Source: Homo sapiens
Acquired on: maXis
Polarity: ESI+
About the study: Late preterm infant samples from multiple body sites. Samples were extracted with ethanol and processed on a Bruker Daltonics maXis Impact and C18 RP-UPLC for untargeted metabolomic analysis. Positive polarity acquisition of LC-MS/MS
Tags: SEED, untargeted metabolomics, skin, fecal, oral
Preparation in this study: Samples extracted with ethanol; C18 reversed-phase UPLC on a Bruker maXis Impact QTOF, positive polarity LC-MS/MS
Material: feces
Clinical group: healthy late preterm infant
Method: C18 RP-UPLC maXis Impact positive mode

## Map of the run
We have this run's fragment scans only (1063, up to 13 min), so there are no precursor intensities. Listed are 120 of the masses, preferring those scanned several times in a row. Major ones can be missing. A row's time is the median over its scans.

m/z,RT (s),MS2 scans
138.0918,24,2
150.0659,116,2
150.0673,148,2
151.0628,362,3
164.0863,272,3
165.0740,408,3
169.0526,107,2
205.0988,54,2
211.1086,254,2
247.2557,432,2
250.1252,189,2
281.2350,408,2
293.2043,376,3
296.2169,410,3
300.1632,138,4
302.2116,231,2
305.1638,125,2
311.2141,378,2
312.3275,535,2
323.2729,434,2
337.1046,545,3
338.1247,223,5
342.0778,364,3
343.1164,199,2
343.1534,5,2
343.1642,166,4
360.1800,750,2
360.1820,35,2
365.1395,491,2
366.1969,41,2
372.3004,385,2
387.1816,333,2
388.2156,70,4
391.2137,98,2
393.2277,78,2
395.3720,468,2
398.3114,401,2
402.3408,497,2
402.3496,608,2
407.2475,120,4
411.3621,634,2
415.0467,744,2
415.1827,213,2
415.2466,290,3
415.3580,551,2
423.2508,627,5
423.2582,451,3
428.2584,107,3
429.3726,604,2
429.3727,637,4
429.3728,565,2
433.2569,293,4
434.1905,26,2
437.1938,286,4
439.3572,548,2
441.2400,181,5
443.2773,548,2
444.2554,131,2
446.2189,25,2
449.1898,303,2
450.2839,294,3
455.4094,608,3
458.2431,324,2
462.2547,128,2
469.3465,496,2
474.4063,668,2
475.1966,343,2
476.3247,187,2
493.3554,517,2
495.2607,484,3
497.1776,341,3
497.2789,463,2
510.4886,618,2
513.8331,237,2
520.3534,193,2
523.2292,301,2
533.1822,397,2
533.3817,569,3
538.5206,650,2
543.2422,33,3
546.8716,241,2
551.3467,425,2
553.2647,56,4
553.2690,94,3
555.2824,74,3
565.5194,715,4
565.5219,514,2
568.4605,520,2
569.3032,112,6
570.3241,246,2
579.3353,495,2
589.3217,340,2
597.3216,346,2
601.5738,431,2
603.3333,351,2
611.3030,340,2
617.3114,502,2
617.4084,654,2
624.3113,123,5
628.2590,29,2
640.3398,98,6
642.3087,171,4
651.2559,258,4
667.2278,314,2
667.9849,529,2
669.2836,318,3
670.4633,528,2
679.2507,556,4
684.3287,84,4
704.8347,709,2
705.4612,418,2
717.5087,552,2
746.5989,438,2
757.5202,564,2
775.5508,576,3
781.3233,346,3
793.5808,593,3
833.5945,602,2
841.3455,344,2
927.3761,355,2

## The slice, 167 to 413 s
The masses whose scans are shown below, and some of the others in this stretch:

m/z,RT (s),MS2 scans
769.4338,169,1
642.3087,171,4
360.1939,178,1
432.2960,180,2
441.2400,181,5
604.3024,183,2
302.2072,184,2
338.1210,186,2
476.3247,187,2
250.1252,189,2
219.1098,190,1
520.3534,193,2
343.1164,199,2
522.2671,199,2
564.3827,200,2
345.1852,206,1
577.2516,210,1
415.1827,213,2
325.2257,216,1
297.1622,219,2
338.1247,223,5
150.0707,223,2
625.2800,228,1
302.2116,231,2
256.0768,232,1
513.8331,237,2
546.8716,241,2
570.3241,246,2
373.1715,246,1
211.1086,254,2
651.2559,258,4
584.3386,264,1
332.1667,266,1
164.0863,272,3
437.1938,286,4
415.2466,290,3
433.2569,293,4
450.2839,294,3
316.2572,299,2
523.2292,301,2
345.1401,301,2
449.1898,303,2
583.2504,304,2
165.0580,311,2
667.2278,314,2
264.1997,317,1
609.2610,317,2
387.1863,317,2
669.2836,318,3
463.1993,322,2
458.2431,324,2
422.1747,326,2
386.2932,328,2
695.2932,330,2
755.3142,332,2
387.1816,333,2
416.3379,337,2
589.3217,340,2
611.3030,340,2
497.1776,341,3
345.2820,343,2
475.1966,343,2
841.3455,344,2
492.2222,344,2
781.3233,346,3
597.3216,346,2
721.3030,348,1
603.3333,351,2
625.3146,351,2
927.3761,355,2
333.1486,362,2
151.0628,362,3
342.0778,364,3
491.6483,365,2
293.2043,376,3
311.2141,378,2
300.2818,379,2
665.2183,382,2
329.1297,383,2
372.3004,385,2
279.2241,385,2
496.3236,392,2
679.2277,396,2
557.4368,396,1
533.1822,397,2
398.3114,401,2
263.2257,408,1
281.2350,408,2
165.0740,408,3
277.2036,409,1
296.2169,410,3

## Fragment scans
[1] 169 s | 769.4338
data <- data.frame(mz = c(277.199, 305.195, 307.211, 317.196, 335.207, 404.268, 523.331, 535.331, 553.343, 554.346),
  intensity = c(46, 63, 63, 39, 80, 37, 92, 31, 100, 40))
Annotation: No confident match or formula.

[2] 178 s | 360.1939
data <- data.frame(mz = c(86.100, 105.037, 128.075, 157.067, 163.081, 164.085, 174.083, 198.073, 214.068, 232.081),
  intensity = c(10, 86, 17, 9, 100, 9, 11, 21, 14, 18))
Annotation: Ion formula probably C19H26N3O4+. This ion alone may not settle the call. Some main peaks are unassigned, so the spectrum may be mixed.

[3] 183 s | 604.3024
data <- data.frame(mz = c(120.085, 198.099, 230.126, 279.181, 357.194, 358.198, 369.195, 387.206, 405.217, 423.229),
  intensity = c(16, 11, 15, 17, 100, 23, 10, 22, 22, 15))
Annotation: Ion formula probably C29H42N5O9+. This scan alone may not settle the call. Confidence 0.64.
Structure candidates for C29H41N5O9 [M+H]+, most likely first:
  beta-casochemotide-1, CC(C)C(NC(=O)C1CCCN1C(=O)C(N)Cc1ccc(O)cc1)C(=O)NC(CCC(=O)O)C(=O)N1CCCC1C(=O)O: 0.39
  other: 0.61

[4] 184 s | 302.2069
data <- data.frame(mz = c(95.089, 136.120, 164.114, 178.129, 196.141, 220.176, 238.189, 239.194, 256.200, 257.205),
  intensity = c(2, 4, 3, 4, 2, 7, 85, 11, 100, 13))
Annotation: Losses from the precursor: CH2O2 to 256.200, CH2O2 + H2O to 238.189.

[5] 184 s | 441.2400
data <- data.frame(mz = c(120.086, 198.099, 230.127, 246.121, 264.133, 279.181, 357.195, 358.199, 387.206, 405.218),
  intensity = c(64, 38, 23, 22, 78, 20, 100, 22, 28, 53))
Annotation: Losses from the precursor: 2 H2O to 405.218, 3 H2O to 387.206.

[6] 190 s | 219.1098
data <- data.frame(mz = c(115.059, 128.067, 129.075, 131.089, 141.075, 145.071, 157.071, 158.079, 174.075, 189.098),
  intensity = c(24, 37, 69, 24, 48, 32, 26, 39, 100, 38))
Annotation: Losses from the precursor: CH2O to 189.098.

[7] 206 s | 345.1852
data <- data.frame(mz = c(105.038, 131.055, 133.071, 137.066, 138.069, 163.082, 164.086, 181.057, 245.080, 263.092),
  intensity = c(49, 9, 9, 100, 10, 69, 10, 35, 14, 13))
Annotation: Ion formula probably C19H25N2O4+. This scan alone may not settle the call. Some main peaks are unassigned, so the spectrum may be mixed.

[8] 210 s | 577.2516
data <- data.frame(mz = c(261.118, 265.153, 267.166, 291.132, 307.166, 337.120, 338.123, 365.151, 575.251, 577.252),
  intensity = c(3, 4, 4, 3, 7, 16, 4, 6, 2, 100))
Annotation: Best formula C33H34F2N2O5 as [M+H]+; not identified further.

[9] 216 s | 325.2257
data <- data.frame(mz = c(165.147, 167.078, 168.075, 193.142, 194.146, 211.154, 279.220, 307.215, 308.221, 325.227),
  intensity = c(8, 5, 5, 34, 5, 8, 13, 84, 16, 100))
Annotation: Candidate ion formulas, none certain: C16H29N4O3+ 0.78. Top candidate: [M+H]+ of C16H28N4O3. Assuming C16H29N4O3+: fragments: 307.215 C16H27N4O2+, 279.220 C15H27N4O+, 211.154 C10H19N4O+. Losses from the precursor: H2O to 307.215, CH2O2 to 279.220.

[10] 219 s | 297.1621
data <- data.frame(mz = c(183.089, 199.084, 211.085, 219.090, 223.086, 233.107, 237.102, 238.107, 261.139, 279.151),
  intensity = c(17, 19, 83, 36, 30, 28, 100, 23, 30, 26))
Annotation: Ion formula probably C18H21N2O2+. This scan alone may not settle the call. Confidence 0.66.

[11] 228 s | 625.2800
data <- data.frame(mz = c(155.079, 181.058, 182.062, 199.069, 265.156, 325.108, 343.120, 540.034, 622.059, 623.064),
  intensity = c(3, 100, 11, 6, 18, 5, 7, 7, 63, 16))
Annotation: Ion formula probably C33H41N2O10+. This ion alone may not settle the call. Confidence 0.57.

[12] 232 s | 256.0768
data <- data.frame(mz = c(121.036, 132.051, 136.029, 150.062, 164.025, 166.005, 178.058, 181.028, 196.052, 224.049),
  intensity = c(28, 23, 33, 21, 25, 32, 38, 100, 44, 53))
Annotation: Losses from the precursor: CH4O to 224.049.

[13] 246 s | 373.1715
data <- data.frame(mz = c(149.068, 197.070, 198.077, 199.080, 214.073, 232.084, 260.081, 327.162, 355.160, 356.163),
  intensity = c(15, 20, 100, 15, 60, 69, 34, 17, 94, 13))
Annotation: Fragments: 355.160 C19H20FN4O2+, 327.162 C18H20FN4O+. Ion formula probably C19H22FN4O3+. Confidence 0.44.

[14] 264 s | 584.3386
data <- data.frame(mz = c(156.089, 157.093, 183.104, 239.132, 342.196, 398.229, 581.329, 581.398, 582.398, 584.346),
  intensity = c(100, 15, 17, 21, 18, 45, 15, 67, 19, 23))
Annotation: Ion formula probably C30H50NO10+. This scan alone may not settle the call. Some main peaks are unassigned, so the spectrum may be mixed.

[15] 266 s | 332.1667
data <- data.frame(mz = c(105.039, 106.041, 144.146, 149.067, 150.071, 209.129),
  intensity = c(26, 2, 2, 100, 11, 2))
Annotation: The ion is C16H27ClNO4+. Confidence 0.94.

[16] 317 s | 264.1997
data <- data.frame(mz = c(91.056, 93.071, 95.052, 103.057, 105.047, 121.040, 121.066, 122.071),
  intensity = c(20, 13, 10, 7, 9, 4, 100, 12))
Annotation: Fragment formulas: 121.066 C8H9O+, 91.056 C7H7+. Ion formula probably C16H26NO2+. Confidence 0.68.

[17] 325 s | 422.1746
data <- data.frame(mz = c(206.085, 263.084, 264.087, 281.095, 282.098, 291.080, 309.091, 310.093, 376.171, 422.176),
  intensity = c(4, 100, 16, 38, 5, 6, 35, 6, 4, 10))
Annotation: Ion C23H24N3O5+, likely [M+H]+ of C23H23N3O5; structure open. Confidence 0.90. Class: Harmala alkaloids.
Structure candidates for C23H23N3O5 [M+H]+, most likely first:
  CC(C)CC(NC(=O)c1cc2c([nH]c3ccccc32)c(-c2ccc(CO)o2)n1)C(=O)O (in silico): 0.11
  CCC(C)C(NC(=O)c1cc2c([nH]c3ccccc32)c(-c2ccc(CO)o2)n1)C(=O)O (in silico): 0.08
  other: 0.81

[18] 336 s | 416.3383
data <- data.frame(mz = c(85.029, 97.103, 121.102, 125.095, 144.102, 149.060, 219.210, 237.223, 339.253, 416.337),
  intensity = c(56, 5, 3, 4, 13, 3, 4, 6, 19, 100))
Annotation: Fragment formulas: 339.253 C20H35O4+, 144.102 C7H14NO2+, 85.029 C4H5O2+. acylcarnitine; CAR 16:0;O; C23H45NO5; [M+H]+.

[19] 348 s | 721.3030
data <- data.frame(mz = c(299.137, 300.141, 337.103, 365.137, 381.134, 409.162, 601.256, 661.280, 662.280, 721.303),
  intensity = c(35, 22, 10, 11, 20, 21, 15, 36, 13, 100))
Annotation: Losses from the precursor: C2H4O2 to 661.280.

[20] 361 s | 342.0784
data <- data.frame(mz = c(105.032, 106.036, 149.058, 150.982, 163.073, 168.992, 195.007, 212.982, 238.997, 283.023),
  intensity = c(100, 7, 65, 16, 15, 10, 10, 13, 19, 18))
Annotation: Probably not a sample metabolite as such: calcium adduct ion, CaC17H19N2OCl+. Confidence 0.55.

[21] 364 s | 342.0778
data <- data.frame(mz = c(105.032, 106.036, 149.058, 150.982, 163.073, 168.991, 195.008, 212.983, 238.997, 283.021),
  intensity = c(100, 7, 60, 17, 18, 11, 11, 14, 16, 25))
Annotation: Probably not a sample metabolite as such: calcium adduct ion, CaC17H19N2OCl+. Confidence 0.55.

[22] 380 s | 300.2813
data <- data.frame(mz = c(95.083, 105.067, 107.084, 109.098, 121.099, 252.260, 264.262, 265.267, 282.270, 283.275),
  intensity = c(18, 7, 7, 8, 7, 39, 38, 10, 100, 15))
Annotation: Losses from the precursor: H2O to 282.270, 2 H2O to 264.262.

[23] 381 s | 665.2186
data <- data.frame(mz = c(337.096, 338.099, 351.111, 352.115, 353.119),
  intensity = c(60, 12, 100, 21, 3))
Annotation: Candidate ion formulas, none certain: C42H33O8+ 0.12.

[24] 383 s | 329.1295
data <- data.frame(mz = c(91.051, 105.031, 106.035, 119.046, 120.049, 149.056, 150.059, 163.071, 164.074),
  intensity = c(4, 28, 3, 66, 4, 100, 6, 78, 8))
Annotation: Candidate ion formulas, none certain: C13H21N4O4S+ 0.11.

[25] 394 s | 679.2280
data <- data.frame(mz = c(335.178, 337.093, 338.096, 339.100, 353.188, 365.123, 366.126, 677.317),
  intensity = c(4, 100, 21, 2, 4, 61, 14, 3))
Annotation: Candidate ion formulas, none certain: C32H39O16+ 0.40.

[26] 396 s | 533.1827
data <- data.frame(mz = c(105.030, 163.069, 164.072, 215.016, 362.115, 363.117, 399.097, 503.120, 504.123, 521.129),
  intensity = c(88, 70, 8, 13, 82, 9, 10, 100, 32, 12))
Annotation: Ion formula probably C30H29O9+. This ion alone may not settle the call. Some main peaks are unassigned, so the spectrum may be mixed.

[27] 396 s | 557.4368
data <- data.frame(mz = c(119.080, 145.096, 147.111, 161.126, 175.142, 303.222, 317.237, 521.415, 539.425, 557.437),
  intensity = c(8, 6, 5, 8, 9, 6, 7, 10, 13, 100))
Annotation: Losses from the precursor: H2O to 539.425, 2 H2O to 521.415. Low-mass fragments fit 145.096 C6H13N2O2+, 119.080 C4H11N2O2+.

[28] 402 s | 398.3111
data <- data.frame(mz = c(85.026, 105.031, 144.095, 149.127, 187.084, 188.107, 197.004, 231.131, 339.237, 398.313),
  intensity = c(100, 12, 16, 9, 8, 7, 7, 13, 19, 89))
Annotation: Losses from the precursor: C3H9N to 339.237. Low-mass fragments fit 149.127 C6H17N2O2+.

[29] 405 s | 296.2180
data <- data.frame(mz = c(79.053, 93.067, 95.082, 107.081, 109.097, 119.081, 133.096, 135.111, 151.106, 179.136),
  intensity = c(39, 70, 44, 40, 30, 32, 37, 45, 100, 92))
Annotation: Low-mass fragments fit 135.111 C5H15N2O2+, 133.096 C5H13N2O2+.

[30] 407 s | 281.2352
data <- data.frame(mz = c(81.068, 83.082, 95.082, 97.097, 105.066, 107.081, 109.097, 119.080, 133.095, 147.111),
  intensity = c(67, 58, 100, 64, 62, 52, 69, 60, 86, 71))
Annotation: Unassigned.

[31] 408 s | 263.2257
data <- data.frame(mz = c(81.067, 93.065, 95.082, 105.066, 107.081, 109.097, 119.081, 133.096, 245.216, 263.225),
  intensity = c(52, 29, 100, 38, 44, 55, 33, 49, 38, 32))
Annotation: Losses from the precursor: H2O to 245.216.

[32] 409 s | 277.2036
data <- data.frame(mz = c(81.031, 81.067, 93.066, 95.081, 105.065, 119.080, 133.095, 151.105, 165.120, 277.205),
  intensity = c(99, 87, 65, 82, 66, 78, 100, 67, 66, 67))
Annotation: No annotation.

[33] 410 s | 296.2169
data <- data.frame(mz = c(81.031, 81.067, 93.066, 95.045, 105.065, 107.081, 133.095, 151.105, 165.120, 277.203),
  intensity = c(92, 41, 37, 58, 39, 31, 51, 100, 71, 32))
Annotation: Unassigned.

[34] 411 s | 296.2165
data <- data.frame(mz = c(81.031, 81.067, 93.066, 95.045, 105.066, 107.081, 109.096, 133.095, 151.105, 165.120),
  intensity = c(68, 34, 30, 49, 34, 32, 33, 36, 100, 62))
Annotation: Not annotated.

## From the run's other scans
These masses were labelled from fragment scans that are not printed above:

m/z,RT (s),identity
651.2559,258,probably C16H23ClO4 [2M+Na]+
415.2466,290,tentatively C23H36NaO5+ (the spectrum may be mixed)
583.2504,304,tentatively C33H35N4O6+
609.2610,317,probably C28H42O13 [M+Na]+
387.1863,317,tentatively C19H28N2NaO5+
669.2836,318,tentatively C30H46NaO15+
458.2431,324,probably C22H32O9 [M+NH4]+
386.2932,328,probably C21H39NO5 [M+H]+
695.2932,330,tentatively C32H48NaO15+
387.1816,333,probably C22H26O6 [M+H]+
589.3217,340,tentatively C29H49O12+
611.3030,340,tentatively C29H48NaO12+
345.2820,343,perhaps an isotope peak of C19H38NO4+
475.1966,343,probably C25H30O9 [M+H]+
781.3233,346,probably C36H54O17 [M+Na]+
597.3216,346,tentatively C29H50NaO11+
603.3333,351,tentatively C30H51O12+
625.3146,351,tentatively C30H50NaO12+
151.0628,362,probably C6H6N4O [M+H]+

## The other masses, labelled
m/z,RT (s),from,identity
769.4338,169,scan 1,no label
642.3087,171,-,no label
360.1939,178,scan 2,tentatively C19H26N3O4+ (the spectrum may be mixed)
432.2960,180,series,"likely a PEG-type polymer or detergent, one of a series with steps of C2H4O"
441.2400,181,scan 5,no label
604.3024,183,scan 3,tentatively C29H42N5O9+
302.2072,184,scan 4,no label
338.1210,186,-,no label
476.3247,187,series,"likely a PEG-type polymer or detergent, one of a series with steps of C2H4O"
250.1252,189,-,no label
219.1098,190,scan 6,no label
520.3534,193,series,"likely a PEG-type polymer or detergent, one of a series with steps of C2H4O"
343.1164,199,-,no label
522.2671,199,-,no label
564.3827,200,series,"likely a PEG-type polymer or detergent, one of a series with steps of C2H4O"
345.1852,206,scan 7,tentatively C19H25N2O4+ (the spectrum may be mixed)
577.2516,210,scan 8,probably C33H34F2N2O5 [M+H]+
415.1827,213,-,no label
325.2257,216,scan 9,no label
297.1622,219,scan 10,tentatively C18H21N2O2+
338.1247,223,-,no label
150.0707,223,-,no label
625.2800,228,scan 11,tentatively C33H41N2O10+
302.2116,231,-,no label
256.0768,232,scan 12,no label
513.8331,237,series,"likely a PEG-type polymer or detergent, one of a series with steps of C2H4O"
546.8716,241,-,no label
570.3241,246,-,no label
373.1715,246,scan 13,tentatively C19H22FN4O3+
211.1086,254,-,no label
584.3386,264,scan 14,tentatively C30H50NO10+ (the spectrum may be mixed)
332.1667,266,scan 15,C16H27ClNO4+
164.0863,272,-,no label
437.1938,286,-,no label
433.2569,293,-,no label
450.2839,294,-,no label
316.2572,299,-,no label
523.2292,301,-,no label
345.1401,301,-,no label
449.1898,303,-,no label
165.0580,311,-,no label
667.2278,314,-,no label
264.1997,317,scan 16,tentatively C16H26NO2+
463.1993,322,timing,probably [M+Na]+ of the molecule that gives 458.2431 (C22H32O9)
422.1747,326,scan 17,probably C23H23N3O5 [M+H]+
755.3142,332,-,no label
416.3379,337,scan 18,"CAR 16:0;O, C23H45NO5 [M+H]+"
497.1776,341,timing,probably [M+Na]+ of the molecule that gives 475.1966 (C25H30O9)
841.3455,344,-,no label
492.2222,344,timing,probably [M+NH4]+ of the molecule that gives 475.1966 (C25H30O9)
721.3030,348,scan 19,no label
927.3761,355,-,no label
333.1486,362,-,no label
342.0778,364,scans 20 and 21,probably a calcium adduct ion
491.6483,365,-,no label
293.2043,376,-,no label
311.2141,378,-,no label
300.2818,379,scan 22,no label
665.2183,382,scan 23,no label
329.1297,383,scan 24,no label
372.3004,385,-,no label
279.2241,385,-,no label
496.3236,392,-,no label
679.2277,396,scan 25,no label
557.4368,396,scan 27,no label
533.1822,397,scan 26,tentatively C30H29O9+ (the spectrum may be mixed)
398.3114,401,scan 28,no label
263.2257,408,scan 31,no label
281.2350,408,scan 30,no label
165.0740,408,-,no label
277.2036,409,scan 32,no label
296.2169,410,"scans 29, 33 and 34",no label

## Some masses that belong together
- At 324 s, 2 masses probably come from one molecule, C22H32O9: 458.2431 [M+NH4]+ and 463.1993 [M+Na]+.
- At 343 s, 3 masses probably come from one molecule, C25H30O9: 475.1966 [M+H]+, 497.1776 [M+Na]+ and 492.2222 [M+NH4]+.